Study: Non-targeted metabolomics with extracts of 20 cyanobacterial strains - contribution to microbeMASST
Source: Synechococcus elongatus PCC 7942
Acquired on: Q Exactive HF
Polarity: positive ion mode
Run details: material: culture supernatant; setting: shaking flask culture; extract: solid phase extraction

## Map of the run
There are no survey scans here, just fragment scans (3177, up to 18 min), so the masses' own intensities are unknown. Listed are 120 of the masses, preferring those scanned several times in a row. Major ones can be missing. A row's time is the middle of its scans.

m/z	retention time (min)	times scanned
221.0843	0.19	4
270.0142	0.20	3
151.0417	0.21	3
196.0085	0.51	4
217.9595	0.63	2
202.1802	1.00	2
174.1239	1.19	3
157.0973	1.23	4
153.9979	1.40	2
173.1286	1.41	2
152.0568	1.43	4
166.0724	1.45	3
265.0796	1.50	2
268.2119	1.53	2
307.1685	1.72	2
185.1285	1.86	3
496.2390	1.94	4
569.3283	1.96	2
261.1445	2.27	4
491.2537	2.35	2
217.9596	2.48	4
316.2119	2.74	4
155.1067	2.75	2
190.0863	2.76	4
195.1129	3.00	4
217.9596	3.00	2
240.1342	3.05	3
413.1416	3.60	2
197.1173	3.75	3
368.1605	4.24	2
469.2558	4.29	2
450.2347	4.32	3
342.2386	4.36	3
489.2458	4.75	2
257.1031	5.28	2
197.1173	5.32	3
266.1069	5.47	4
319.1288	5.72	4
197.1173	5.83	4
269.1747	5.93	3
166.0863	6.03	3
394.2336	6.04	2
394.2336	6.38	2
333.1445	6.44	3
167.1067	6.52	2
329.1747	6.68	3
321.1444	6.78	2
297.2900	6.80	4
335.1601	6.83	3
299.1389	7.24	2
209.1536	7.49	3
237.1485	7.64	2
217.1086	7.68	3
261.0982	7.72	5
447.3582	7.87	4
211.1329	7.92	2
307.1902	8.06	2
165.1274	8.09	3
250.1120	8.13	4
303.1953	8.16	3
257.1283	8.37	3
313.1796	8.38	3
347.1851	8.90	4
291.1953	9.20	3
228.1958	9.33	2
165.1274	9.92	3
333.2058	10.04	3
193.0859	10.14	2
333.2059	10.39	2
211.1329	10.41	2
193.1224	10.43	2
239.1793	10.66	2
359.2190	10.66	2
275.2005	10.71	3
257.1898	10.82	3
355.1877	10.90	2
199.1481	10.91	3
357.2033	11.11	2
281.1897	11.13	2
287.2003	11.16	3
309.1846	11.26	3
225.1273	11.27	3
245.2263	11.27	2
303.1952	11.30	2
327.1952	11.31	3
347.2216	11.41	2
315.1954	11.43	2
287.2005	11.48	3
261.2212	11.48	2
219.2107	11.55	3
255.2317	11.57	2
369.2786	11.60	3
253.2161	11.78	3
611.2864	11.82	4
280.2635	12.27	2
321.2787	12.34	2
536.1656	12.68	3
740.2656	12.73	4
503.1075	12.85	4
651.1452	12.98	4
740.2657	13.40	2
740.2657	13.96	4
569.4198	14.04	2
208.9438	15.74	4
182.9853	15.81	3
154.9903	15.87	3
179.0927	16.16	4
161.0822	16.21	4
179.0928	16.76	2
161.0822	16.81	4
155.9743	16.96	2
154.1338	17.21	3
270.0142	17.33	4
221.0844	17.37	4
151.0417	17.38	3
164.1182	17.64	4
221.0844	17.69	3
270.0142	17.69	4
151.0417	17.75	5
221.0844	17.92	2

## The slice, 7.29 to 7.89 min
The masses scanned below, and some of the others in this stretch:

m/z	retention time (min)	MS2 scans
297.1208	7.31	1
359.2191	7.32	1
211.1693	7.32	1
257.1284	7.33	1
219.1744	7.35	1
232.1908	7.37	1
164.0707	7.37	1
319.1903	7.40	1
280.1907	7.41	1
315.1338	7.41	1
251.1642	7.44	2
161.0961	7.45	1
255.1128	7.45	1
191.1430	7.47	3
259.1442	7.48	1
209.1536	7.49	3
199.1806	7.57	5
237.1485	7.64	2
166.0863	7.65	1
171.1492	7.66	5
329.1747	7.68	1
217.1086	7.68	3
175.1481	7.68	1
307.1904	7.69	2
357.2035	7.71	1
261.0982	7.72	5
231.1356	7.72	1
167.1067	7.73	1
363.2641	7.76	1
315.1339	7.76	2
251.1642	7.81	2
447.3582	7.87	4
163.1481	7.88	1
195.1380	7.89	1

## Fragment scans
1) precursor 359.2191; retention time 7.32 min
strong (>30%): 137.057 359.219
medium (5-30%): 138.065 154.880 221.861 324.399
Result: Best ion formula, uncertain: C20H32NaO4+.
Possible structures for C20H32O4 [M+Na]+ (probability): 2-(3,4-dihydroxyphenyl)ethyl dodecanoate, CCCCCCCCCCCC(=O)OCCc1ccc(O)c(O)c1 (13%) | decyl 3-(4-hydroxy-3-methoxyphenyl)propanoate, CCCCCCCCCCOC(=O)CCc1ccc(O)c(OC)c1 (6%) | not listed (81%)
Peaks: 359.219 = C20H32NaO4+ precursor | 137.057 = C6H10NaO2+

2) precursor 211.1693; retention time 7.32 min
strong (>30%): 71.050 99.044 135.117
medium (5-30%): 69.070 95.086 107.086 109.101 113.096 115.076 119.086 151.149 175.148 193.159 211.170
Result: Ion formula C13H23O2+; adduct and structure open.
Peaks: 211.170 = C13H23O2+ precursor | 193.159 = C13H21O+ (loss of H2O) | 175.148 = C13H19+ (loss of 2 H2O) | 151.149 = C11H19+ (loss of C2H4O2) | 135.117 = C10H15+ (loss of C3H8O2) | 115.076 = C6H11O2+ (loss of C7H12) | 113.096 = C7H13O+ (loss of C6H10O) | 109.101 = C8H13+ (loss of C5H10O2) | 107.086 = C8H11+ (loss of C5H12O2) | 99.044 = C5H7O2+ (loss of C8H16) | 95.086 = C7H11+ (loss of C6H12O2) | 71.050 = C4H7O+ (loss of C9H16O) | 69.070 = C5H9+ (loss of C8H14O2)

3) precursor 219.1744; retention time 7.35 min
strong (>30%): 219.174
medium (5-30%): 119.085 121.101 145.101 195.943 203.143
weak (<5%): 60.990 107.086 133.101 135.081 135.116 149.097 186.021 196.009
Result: [M+H-H2O]+ of C15H24O2, probably 3,5-Di-tert-butyl-4-hydroxybenzyl alcohol, CC(C)(C)c1cc(CO)cc(C(C)(C)C)c1O.
Possible structures for C15H24O2 [M+H-H2O]+ (probability): 3,5-Di-tert-butyl-4-hydroxybenzyl alcohol, CC(C)(C)c1cc(CO)cc(C(C)(C)C)c1O (84%) | not listed (16%)
Peaks: 219.174 = C15H23O+ precursor | 203.143 = C14H19O+ (loss of CH4) | 149.097 = C10H13O+ (loss of C5H10) | 145.101 = C11H13+ (loss of C4H10O) | 135.116 = C10H15+ (loss of C5H8O) | 135.081 = C9H11O+ (loss of C6H12) | 133.101 = C10H13+ (loss of C5H10O) | 121.101 = C9H13+ (loss of C6H10O) | 119.085 = C9H11+ (loss of C6H12O) | 107.086 = C8H11+ (loss of C7H12O)

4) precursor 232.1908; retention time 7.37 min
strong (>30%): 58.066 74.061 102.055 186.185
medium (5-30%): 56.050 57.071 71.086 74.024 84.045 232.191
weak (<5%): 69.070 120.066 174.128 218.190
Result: Ion C12H26NO3+, likely [M+H]+ of C12H25NO3; structure open. Likely class: Carboxylic acids and derivatives.
Possible structures for C12H25NO3 [M+H]+ (probability): 2-amino-4-octoxybutanoic acid, CCCCCCCCOCCC(N)C(=O)O (41%) | not listed (59%)
Peaks: 232.191 = C12H26NO3+ precursor | 186.185 = C11H24NO+ (loss of CH2O2) | 120.066 = C4H10NO3+ (loss of C8H16) | 102.055 = C4H8NO2+ (loss of C8H18O) | 84.045 = C4H6NO+ | 74.061 = C3H8NO+ (loss of C9H18O2) | 74.024 = C2H4NO2+ (loss of C10H22O) | 71.086 = C5H11+ (loss of C7H15NO3) | 69.070 = C5H9+ (loss of C7H17NO3) | 58.066 = C3H8N+ (loss of C9H18O3) | 57.071 = C4H9+ (loss of C8H17NO3) | 56.050 = C3H6N+ (loss of C9H20O3)

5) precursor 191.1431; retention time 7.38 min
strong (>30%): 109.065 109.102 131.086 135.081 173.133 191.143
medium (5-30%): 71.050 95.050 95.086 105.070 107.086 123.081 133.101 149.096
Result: Ion formula C13H19O+; adduct and structure open.
Peaks: 191.143 = C13H19O+ precursor | 173.133 = C13H17+ (loss of H2O) | 149.096 = C10H13O+ (loss of C3H6) | 135.081 = C9H11O+ (loss of C4H8) | 133.101 = C10H13+ (loss of C3H6O) | 131.086 = C10H11+ (loss of C3H8O) | 123.081 = C8H11O+ (loss of C5H8) | 109.102 = C8H13+ (loss of C5H6O) | 109.065 = C7H9O+ (loss of C6H10) | 107.086 = C8H11+ (loss of C5H8O) | 105.070 = C8H9+ (loss of C5H10O) | 95.086 = C7H11+ (loss of C6H8O) | 95.050 = C6H7O+ (loss of C7H12) | 71.050 = C4H7O+ (loss of C9H12)

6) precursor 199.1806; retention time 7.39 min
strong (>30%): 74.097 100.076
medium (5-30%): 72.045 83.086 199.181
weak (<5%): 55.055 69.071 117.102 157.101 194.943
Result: Ion C11H23N2O+, likely [M+H]+ of C11H22N2O; structure open. Likely class: Organic carbonic acids and derivatives.
Possible structures for C11H22N2O [M+H]+ (probability): 3-cyclohexyl-1,1-diethylurea, CCN(CC)C(=O)NC1CCCCC1 (20%) | not listed (80%)
Peaks: 199.181 = C11H23N2O+ precursor | 100.076 = C5H10NO+ (loss of C6H13N) | 83.086 = C6H11+ (loss of C5H12N2O) | 74.097 = C4H12N+ (loss of C7H11NO) | 72.045 = C3H6NO+ (loss of C8H17N)

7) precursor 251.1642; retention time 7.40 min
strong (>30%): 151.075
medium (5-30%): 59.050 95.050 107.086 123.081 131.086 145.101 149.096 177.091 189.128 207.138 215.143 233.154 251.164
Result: Ion formula C15H23O3+; adduct and structure open.
Peaks: 251.164 = C15H23O3+ precursor | 233.154 = C15H21O2+ (loss of H2O) | 215.143 = C15H19O+ (loss of 2 H2O) | 207.138 = C13H19O2+ (loss of C2H4O) | 189.128 = C13H17O+ (loss of C2H6O2) | 177.091 = C11H13O2+ (loss of C4H10O) | 151.075 = C9H11O2+ (loss of C6H12O) | 149.096 = C10H13O+ (loss of C5H10O2) | 145.101 = C11H13+ (loss of C4H10O3) | 131.086 = C10H11+ (loss of C5H12O3) | 123.081 = C8H11O+ (loss of C7H12O2) | 107.086 = C8H11+ (loss of C7H12O3) | 95.050 = C6H7O+ (loss of C9H16O2) | 59.050 = C3H7O+ (loss of C12H16O2)

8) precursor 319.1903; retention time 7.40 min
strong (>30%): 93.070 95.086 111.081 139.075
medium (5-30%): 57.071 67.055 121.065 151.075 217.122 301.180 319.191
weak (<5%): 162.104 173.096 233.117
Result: Ion formula C19H27O4+; adduct and structure open.
Peaks: 319.191 = C19H27O4+ precursor | 301.180 = C19H25O3+ (loss of H2O) | 217.122 = C14H17O2+ (loss of C5H10O2) | 173.096 = C12H13O+ (loss of C7H14O3) | 151.075 = C9H11O2+ (loss of C10H16O2) | 139.075 = C8H11O2+ (loss of C11H16O2) | 121.065 = C8H9O+ (loss of C11H18O3) | 111.081 = C7H11O+ | 95.086 = C7H11+ | 93.070 = C7H9+ | 67.055 = C5H7+ | 57.071 = C4H9+

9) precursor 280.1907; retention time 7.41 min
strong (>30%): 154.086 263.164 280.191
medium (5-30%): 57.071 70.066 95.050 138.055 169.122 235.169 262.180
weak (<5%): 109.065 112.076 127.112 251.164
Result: Ion C16H26NO3+, likely [M+H]+ of C16H25NO3; structure open.
Possible structures for C16H25NO3 [M+H]+ (probability): CCCCCCCc1cc(O)c(C2CCCN2)c(=O)o1 (in silico) (15%) | CCCCCCCC1=CC(=O)C2C(=O)NCCCC2O1 (in silico) (4%) | not listed (81%)
Peaks: 280.191 = C16H26NO3+ precursor | 263.164 = C16H23O3+ (loss of NH3) | 262.180 = C16H24NO2+ (loss of H2O) | 235.169 = C15H23O2+ (loss of CH3NO) | 169.122 = C10H17O2+ (loss of C6H9NO) | 154.086 = C8H12NO2+ (loss of C8H14O) | 138.055 = C7H8NO2+ (loss of C9H18O) | 95.050 = C6H7O+ (loss of C10H19NO2) | 70.066 = C4H8N+ | 57.071 = C4H9+

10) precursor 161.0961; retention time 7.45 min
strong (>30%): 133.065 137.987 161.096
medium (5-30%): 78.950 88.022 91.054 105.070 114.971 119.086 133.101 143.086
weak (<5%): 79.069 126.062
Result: Ion formula C11H13O+; adduct and structure open.
Peaks: 161.096 = C11H13O+ precursor | 143.086 = C11H11+ (loss of H2O) | 133.101 = C10H13+ (loss of CO) | 133.065 = C9H9O+ (loss of C2H4) | 119.086 = C9H11+ (loss of C2H2O) | 105.070 = C8H9+ (loss of C3H4O) | 91.054 = C7H7+ (loss of C4H6O)

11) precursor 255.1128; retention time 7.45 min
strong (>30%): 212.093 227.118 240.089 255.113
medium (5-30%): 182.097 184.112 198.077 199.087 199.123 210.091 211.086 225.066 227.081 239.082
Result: Ion C15H15N2O2+, likely [M+H]+ of C15H14N2O2; structure open.
Peaks: 255.113 = C15H15N2O2+ precursor | 240.089 = C14H12N2O2+• | 239.082 = C14H11N2O2+ (loss of CH4) | 227.118 = C14H15N2O+ (loss of CO) | 225.066 = C13H9N2O2+ (loss of C2H6) | 211.086 = C13H11N2O+ (loss of C2H4O) | 210.091 = C14H12NO+ (loss of CH3NO) | 199.123 = C13H15N2+ (loss of C2O2) | 199.087 = C12H11N2O+ (loss of C3H4O) | 184.112 = C13H14N+ (loss of C2HNO2) | 182.097 = C13H12N+ (loss of C2H3NO2)

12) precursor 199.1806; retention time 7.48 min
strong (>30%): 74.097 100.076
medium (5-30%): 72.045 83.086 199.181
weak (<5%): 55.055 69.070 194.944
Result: Ion C11H23N2O+, likely [M+H]+ of C11H22N2O; structure open. Likely class: Organic carbonic acids and derivatives.
Possible structures for C11H22N2O [M+H]+ (probability): 3-cyclohexyl-1,1-diethylurea, CCN(CC)C(=O)NC1CCCCC1 (20%) | not listed (80%)
Peaks: 199.181 = C11H23N2O+ precursor | 100.076 = C5H10NO+ (loss of C6H13N) | 83.086 = C6H11+ (loss of C5H12N2O) | 74.097 = C4H12N+ (loss of C7H11NO) | 72.045 = C3H6NO+ (loss of C8H17N)

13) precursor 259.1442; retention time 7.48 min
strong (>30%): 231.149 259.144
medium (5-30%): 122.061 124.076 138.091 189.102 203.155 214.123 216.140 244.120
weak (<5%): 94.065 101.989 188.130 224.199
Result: Ion C15H19N2O2+, likely [M+H]+ of C15H18N2O2; structure open.
Peaks: 259.144 = C15H19N2O2+ precursor | 231.149 = C14H19N2O+ (loss of CO) | 216.140 = C14H18NO+ (loss of HNCO) | 214.123 = C14H16NO+ (loss of CH3NO) | 203.155 = C13H19N2+ (loss of C2O2) | 189.102 = C11H13N2O+ (loss of C4H6O) | 138.091 = C8H12NO+ (loss of C7H7NO) | 124.076 = C7H10NO+ (loss of C8H9NO) | 122.061 = C7H8NO+ (loss of C8H11NO)

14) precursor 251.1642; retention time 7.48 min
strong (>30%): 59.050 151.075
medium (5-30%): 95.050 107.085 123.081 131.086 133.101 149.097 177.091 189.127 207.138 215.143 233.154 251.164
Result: Ion formula C15H23O3+; adduct and structure open.
Peaks: 251.164 = C15H23O3+ precursor | 233.154 = C15H21O2+ (loss of H2O) | 215.143 = C15H19O+ (loss of 2 H2O) | 207.138 = C13H19O2+ (loss of C2H4O) | 177.091 = C11H13O2+ (loss of C4H10O) | 151.075 = C9H11O2+ (loss of C6H12O) | 149.097 = C10H13O+ (loss of C5H10O2) | 133.101 = C10H13+ (loss of C5H10O3) | 131.086 = C10H11+ (loss of C5H12O3) | 123.081 = C8H11O+ (loss of C7H12O2) | 107.085 = C8H11+ (loss of C7H12O3) | 95.050 = C6H7O+ (loss of C9H16O2) | 59.050 = C3H7O+ (loss of C12H16O2)

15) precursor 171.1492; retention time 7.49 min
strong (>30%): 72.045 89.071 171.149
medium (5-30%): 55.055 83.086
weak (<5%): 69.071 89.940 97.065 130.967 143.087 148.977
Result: Ion C9H19N2O+, likely [M+H]+ of C9H18N2O; structure open.
Possible structures for C9H18N2O [M+H]+ (probability): 3-Cyclohexyl-1,1-dimethylurea, CN(C)C(=O)NC1CCCCC1 (28%) | not listed (72%)
Peaks: 171.149 = C9H19N2O+ precursor | 89.071 = C3H9N2O+ (loss of C6H10) | 83.086 = C6H11+ (loss of C3H8N2O) | 72.045 = C3H6NO+ (loss of C6H13N) | 55.055 = C4H7+ (loss of C5H12N2O)

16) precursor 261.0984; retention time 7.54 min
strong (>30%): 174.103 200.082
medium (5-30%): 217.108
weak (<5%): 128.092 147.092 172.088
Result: Ion C12H13N4O3+, likely [M+H]+ of C12H12N4O3; structure open.
Peaks: 217.108 = C11H13N4O+ (loss of CO2) | 200.082 = C11H10N3O+ (loss of CH3NO2) | 174.103 = C10H12N3+ (loss of C2HNO3)

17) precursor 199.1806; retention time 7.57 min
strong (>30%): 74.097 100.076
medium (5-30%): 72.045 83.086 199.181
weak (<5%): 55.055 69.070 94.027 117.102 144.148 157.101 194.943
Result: Ion C11H23N2O+, likely [M+H]+ of C11H22N2O; structure open. Likely class: Organic carbonic acids and derivatives.
Possible structures for C11H22N2O [M+H]+ (probability): 3-cyclohexyl-1,1-diethylurea, CCN(CC)C(=O)NC1CCCCC1 (20%) | not listed (80%)
Peaks: 199.181 = C11H23N2O+ precursor | 100.076 = C5H10NO+ (loss of C6H13N) | 83.086 = C6H11+ (loss of C5H12N2O) | 74.097 = C4H12N+ (loss of C7H11NO) | 72.045 = C3H6NO+ (loss of C8H17N)

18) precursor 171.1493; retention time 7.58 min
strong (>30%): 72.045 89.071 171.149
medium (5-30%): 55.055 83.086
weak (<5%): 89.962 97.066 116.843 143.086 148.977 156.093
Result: Ion C9H19N2O+, likely [M+H]+ of C9H18N2O; structure open.
Possible structures for C9H18N2O [M+H]+ (probability): 3-Cyclohexyl-1,1-dimethylurea, CN(C)C(=O)NC1CCCCC1 (28%) | not listed (72%)
Peaks: 171.149 = C9H19N2O+ precursor | 89.071 = C3H9N2O+ (loss of C6H10) | 83.086 = C6H11+ (loss of C3H8N2O) | 72.045 = C3H6NO+ (loss of C6H13N) | 55.055 = C4H7+ (loss of C5H12N2O)

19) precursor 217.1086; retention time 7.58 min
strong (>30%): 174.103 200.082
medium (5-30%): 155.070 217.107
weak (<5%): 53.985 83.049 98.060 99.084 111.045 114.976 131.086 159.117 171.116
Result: Ion formula C11H13N4O+; adduct and structure open.
Peaks: 217.107 = C11H13N4O+ precursor | 200.082 = C11H10N3O+ (loss of NH3) | 174.103 = C10H12N3+ (loss of HNCO) | 98.060 = C5H8NO+ (loss of C6H5N3) | 83.049 = C5H7O+ (loss of C6H6N4)

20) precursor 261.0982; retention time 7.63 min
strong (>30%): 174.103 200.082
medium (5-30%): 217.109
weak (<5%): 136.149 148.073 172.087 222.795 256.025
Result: Ion C12H13N4O3+, likely [M+H]+ of C12H12N4O3; structure open.
Peaks: 217.109 = C11H13N4O+ (loss of CO2) | 200.082 = C11H10N3O+ (loss of CH3NO2) | 174.103 = C10H12N3+ (loss of C2HNO3)

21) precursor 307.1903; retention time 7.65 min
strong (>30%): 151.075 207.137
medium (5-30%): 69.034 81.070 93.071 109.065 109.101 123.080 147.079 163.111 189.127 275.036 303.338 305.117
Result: Ion formula C18H27O4+; adduct and structure open.
Peaks: 189.127 = C13H17O+ (loss of C5H10O3) | 151.075 = C9H11O2+ (loss of C9H16O2) | 123.080 = C8H11O+ (loss of C10H16O3) | 109.101 = C8H13+ (loss of C10H14O4) | 109.065 = C7H9O+ (loss of C11H18O3) | 93.071 = C7H9+ | 81.070 = C6H9+ | 69.034 = C4H5O+

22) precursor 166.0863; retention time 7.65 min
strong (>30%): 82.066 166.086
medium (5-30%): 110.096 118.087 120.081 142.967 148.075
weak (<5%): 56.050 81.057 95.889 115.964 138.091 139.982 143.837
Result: Ion formula C9H12NO2+; adduct and structure open.
Peaks: 166.086 = C9H12NO2+ precursor | 148.075 = C9H10NO+ (loss of H2O) | 138.091 = C8H12NO+ (loss of CO) | 120.081 = C8H10N+ (loss of CH2O2) | 110.096 = C7H12N+ (loss of C2O2) | 82.066 = C5H8N+ (loss of C4H4O2) | 56.050 = C3H6N+ (loss of C6H6O2)

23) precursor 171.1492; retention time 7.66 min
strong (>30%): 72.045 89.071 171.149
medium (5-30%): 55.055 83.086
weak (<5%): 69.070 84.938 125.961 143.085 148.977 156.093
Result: Ion C9H19N2O+, likely [M+H]+ of C9H18N2O; structure open.
Possible structures for C9H18N2O [M+H]+ (probability): 3-Cyclohexyl-1,1-dimethylurea, CN(C)C(=O)NC1CCCCC1 (28%) | not listed (72%)
Peaks: 171.149 = C9H19N2O+ precursor | 89.071 = C3H9N2O+ (loss of C6H10) | 83.086 = C6H11+ (loss of C3H8N2O) | 72.045 = C3H6NO+ (loss of C6H13N) | 55.055 = C4H7+ (loss of C5H12N2O)

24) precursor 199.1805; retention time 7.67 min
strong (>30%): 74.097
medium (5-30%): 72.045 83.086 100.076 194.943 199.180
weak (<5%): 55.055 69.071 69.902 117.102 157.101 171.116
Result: Ion C11H23N2O+, likely [M+H]+ of C11H22N2O; structure open. Likely class: Organic carbonic acids and derivatives.
Possible structures for C11H22N2O [M+H]+ (probability): 3-cyclohexyl-1,1-diethylurea, CCN(CC)C(=O)NC1CCCCC1 (20%) | not listed (80%)
Peaks: 199.180 = C11H23N2O+ precursor | 100.076 = C5H10NO+ (loss of C6H13N) | 83.086 = C6H11+ (loss of C5H12N2O) | 74.097 = C4H12N+ (loss of C7H11NO) | 72.045 = C3H6NO+ (loss of C8H17N)

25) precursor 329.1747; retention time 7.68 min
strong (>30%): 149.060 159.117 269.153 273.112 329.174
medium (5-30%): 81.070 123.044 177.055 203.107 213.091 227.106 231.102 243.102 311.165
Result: Ion formula C20H25O4+; adduct and structure open.
Peaks: 329.174 = C20H25O4+ precursor | 311.165 = C20H23O3+ (loss of H2O) | 269.153 = C18H21O2+ (loss of C2H4O2) | 243.102 = C15H15O3+ (loss of C5H10O) | 231.102 = C14H15O3+ (loss of C6H10O) | 227.106 = C15H15O2+ (loss of C5H10O2) | 213.091 = C14H13O2+ (loss of C6H12O2) | 203.107 = C13H15O2+ (loss of C7H10O2) | 177.055 = C10H9O3+ (loss of C10H16O) | 159.117 = C12H15+ (loss of C8H10O4) | 149.060 = C9H9O2+ (loss of C11H16O2) | 123.044 = C7H7O2+ | 81.070 = C6H9+

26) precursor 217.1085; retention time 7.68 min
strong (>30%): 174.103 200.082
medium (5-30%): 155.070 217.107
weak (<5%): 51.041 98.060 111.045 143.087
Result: Ion C11H13N4O+, likely [M+H]+ of C11H12N4O; structure open.
Peaks: 217.107 = C11H13N4O+ precursor | 200.082 = C11H10N3O+ (loss of NH3) | 174.103 = C10H12N3+ (loss of HNCO)

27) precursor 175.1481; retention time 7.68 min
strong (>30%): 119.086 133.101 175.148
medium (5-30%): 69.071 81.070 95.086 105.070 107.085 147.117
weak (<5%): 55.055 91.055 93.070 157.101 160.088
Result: Ion formula C13H19+; adduct and structure open.
Possible structures for C13H20O [M+H-H2O]+ (probability): 2,5,5-trimethyl-1,3,6,7-tetrahydronaphthalen-2-ol, CC1(O)CC=C2C(=CCCC2(C)C)C1 (12%) | CC1=CC2=CC(O)CC(C)(C)C2CC1 (in silico) (3%) | not listed (85%)
Peaks: 175.148 = C13H19+ precursor | 147.117 = C11H15+ (loss of C2H4) | 133.101 = C10H13+ (loss of C3H6) | 119.086 = C9H11+ (loss of C4H8) | 107.085 = C8H11+ (loss of C5H8) | 105.070 = C8H9+ (loss of C5H10) | 95.086 = C7H11+ (loss of C6H8) | 93.070 = C7H9+ (loss of C6H10) | 81.070 = C6H9+ (loss of C7H10) | 69.071 = C5H9+ (loss of C8H10)

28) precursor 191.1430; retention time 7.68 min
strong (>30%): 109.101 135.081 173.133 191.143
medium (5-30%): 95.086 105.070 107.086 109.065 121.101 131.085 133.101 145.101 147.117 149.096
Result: Ion formula C13H19O+; adduct and structure open.
Possible structures for C13H18O [M+H]+ (probability): 4-(2,6,6-trimethylcyclohex-2-en-1-ylidene)but-3-en-2-one, CC(=O)C=C=C1C(C)=CCCC1(C)C (21%) | 4-(6,6-dimethyl-2-bicyclo[3.1.1]hept-2-enyl)but-3-en-2-one, CC(=O)C=CC1=CCC2CC1C2(C)C (8%) | not listed (71%)
Peaks: 191.143 = C13H19O+ precursor | 173.133 = C13H17+ (loss of H2O) | 149.096 = C10H13O+ (loss of C3H6) | 147.117 = C11H15+ (loss of C2H4O) | 145.101 = C11H13+ (loss of C2H6O) | 135.081 = C9H11O+ (loss of C4H8) | 133.101 = C10H13+ (loss of C3H6O) | 131.085 = C10H11+ (loss of C3H8O) | 121.101 = C9H13+ (loss of C4H6O) | 109.101 = C8H13+ (loss of C5H6O) | 109.065 = C7H9O+ (loss of C6H10) | 107.086 = C8H11+ (loss of C5H8O) | 105.070 = C8H9+ (loss of C5H10O) | 95.086 = C7H11+ (loss of C6H8O)

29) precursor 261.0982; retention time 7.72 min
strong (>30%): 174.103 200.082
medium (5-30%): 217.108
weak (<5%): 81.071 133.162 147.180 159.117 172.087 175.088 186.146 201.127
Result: Ion C12H13N4O3+, likely [M+H]+ of C12H12N4O3; structure open.
Peaks: 217.108 = C11H13N4O+ (loss of CO2) | 200.082 = C11H10N3O+ (loss of CH3NO2) | 174.103 = C10H12N3+ (loss of C2HNO3)

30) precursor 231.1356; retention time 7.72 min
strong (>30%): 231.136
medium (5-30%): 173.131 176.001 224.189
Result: Ion formula C13H20NaO2+; adduct and structure open. This ion alone may not settle the call.

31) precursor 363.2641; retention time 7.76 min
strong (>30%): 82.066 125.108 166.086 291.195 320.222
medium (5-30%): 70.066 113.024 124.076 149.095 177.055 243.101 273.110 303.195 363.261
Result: Best ion formula, uncertain: C21H35N2O3+.
Peaks: 320.222 = C19H30NO3+ (loss of C2H5N) | 291.195 = C18H27O3+ (loss of C3H8N2) | 177.055 = C10H9O3+ (loss of C11H26N2) | 166.086 = C9H12NO2+ (loss of C12H23NO) | 125.108 = C7H13N2+ | 124.076 = C7H10NO+ | 113.024 = C5H5O3+ | 82.066 = C5H8N+ | 70.066 = C4H8N+

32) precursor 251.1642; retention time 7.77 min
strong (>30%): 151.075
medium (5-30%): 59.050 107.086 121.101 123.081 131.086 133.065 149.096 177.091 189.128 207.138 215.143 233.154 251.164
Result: Ion formula C15H23O3+; adduct and structure open.
Peaks: 251.164 = C15H23O3+ precursor | 233.154 = C15H21O2+ (loss of H2O) | 215.143 = C15H19O+ (loss of 2 H2O) | 207.138 = C13H19O2+ (loss of C2H4O) | 189.128 = C13H17O+ (loss of C2H6O2) | 177.091 = C11H13O2+ (loss of C4H10O) | 151.075 = C9H11O2+ (loss of C6H12O) | 149.096 = C10H13O+ (loss of C5H10O2) | 133.065 = C9H9O+ (loss of C6H14O2) | 131.086 = C10H11+ (loss of C5H12O3) | 123.081 = C8H11O+ (loss of C7H12O2) | 121.101 = C9H13+ (loss of C6H10O3) | 107.086 = C8H11+ (loss of C7H12O3) | 59.050 = C3H7O+ (loss of C12H16O2)

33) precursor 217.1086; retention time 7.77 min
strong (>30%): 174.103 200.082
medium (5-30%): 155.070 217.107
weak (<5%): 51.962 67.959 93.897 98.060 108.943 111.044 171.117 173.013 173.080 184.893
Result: Ion C11H13N4O+, likely [M+H]+ of C11H12N4O; structure open.
Peaks: 217.107 = C11H13N4O+ precursor | 200.082 = C11H10N3O+ (loss of NH3) | 174.103 = C10H12N3+ (loss of HNCO) | 98.060 = C5H8NO+ (loss of C6H5N3)

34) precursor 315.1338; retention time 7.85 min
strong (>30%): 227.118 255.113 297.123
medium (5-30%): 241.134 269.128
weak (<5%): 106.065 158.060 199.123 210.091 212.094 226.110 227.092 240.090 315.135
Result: Ion C17H19N2O4+, likely [M+H]+ of C17H18N2O4; structure open.
Peaks: 315.135 = C17H19N2O4+ precursor | 297.123 = C17H17N2O3+ (loss of H2O) | 269.128 = C16H17N2O2+ (loss of CH2O2) | 255.113 = C15H15N2O2+ (loss of C2H4O2) | 241.134 = C15H17N2O+ (loss of C2H2O3) | 227.118 = C14H15N2O+ (loss of C3H4O3) | 210.091 = C14H12NO+ (loss of C3H7NO3)

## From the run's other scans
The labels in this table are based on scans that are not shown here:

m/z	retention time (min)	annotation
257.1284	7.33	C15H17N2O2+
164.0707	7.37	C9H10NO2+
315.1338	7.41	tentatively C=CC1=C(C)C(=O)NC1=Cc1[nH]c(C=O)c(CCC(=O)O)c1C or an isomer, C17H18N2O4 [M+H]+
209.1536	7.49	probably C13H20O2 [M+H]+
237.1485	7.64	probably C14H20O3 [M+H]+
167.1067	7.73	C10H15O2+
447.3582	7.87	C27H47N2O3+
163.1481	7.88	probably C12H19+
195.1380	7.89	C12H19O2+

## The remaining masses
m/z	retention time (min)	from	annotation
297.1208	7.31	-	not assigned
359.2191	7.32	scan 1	tentatively C20H32NaO4+
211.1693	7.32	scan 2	C13H23O2+
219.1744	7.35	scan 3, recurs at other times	likely 3,5-Di-tert-butyl-4-hydroxybenzyl alcohol, C15H24O2 [M+H-H2O]+, usually a lab contaminant (perhaps background, or a peak's tail)
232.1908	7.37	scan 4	probably C12H25NO3 [M+H]+
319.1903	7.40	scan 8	C19H27O4+
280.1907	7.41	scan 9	probably C16H25NO3 [M+H]+
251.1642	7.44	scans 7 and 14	C15H23O3+
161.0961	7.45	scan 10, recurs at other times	C11H13O+ (perhaps background, or a peak's tail)
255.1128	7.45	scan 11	probably C15H14N2O2 [M+H]+
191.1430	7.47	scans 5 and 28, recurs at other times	C13H19O+ (perhaps background, or a peak's tail)
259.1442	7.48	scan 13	probably C15H18N2O2 [M+H]+
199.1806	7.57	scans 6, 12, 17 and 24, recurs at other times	probably C11H22N2O [M+H]+ (perhaps background, or a peak's tail)
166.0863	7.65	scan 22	C9H12NO2+
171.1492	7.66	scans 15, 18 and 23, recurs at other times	probably C9H18N2O [M+H]+ (perhaps background, or a peak's tail)
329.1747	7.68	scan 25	C20H25O4+
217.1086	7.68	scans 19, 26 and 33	probably C11H12N4O [M+H]+
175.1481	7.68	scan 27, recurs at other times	C13H19+ (perhaps background, or a peak's tail)
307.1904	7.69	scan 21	C18H27O4+
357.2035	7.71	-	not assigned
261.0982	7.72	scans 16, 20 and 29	probably C12H12N4O3 [M+H]+
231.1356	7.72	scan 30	probably C13H20NaO2+
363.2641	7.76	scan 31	tentatively C21H35N2O3+
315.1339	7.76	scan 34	probably C17H18N2O4 [M+H]+
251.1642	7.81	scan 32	C15H23O3+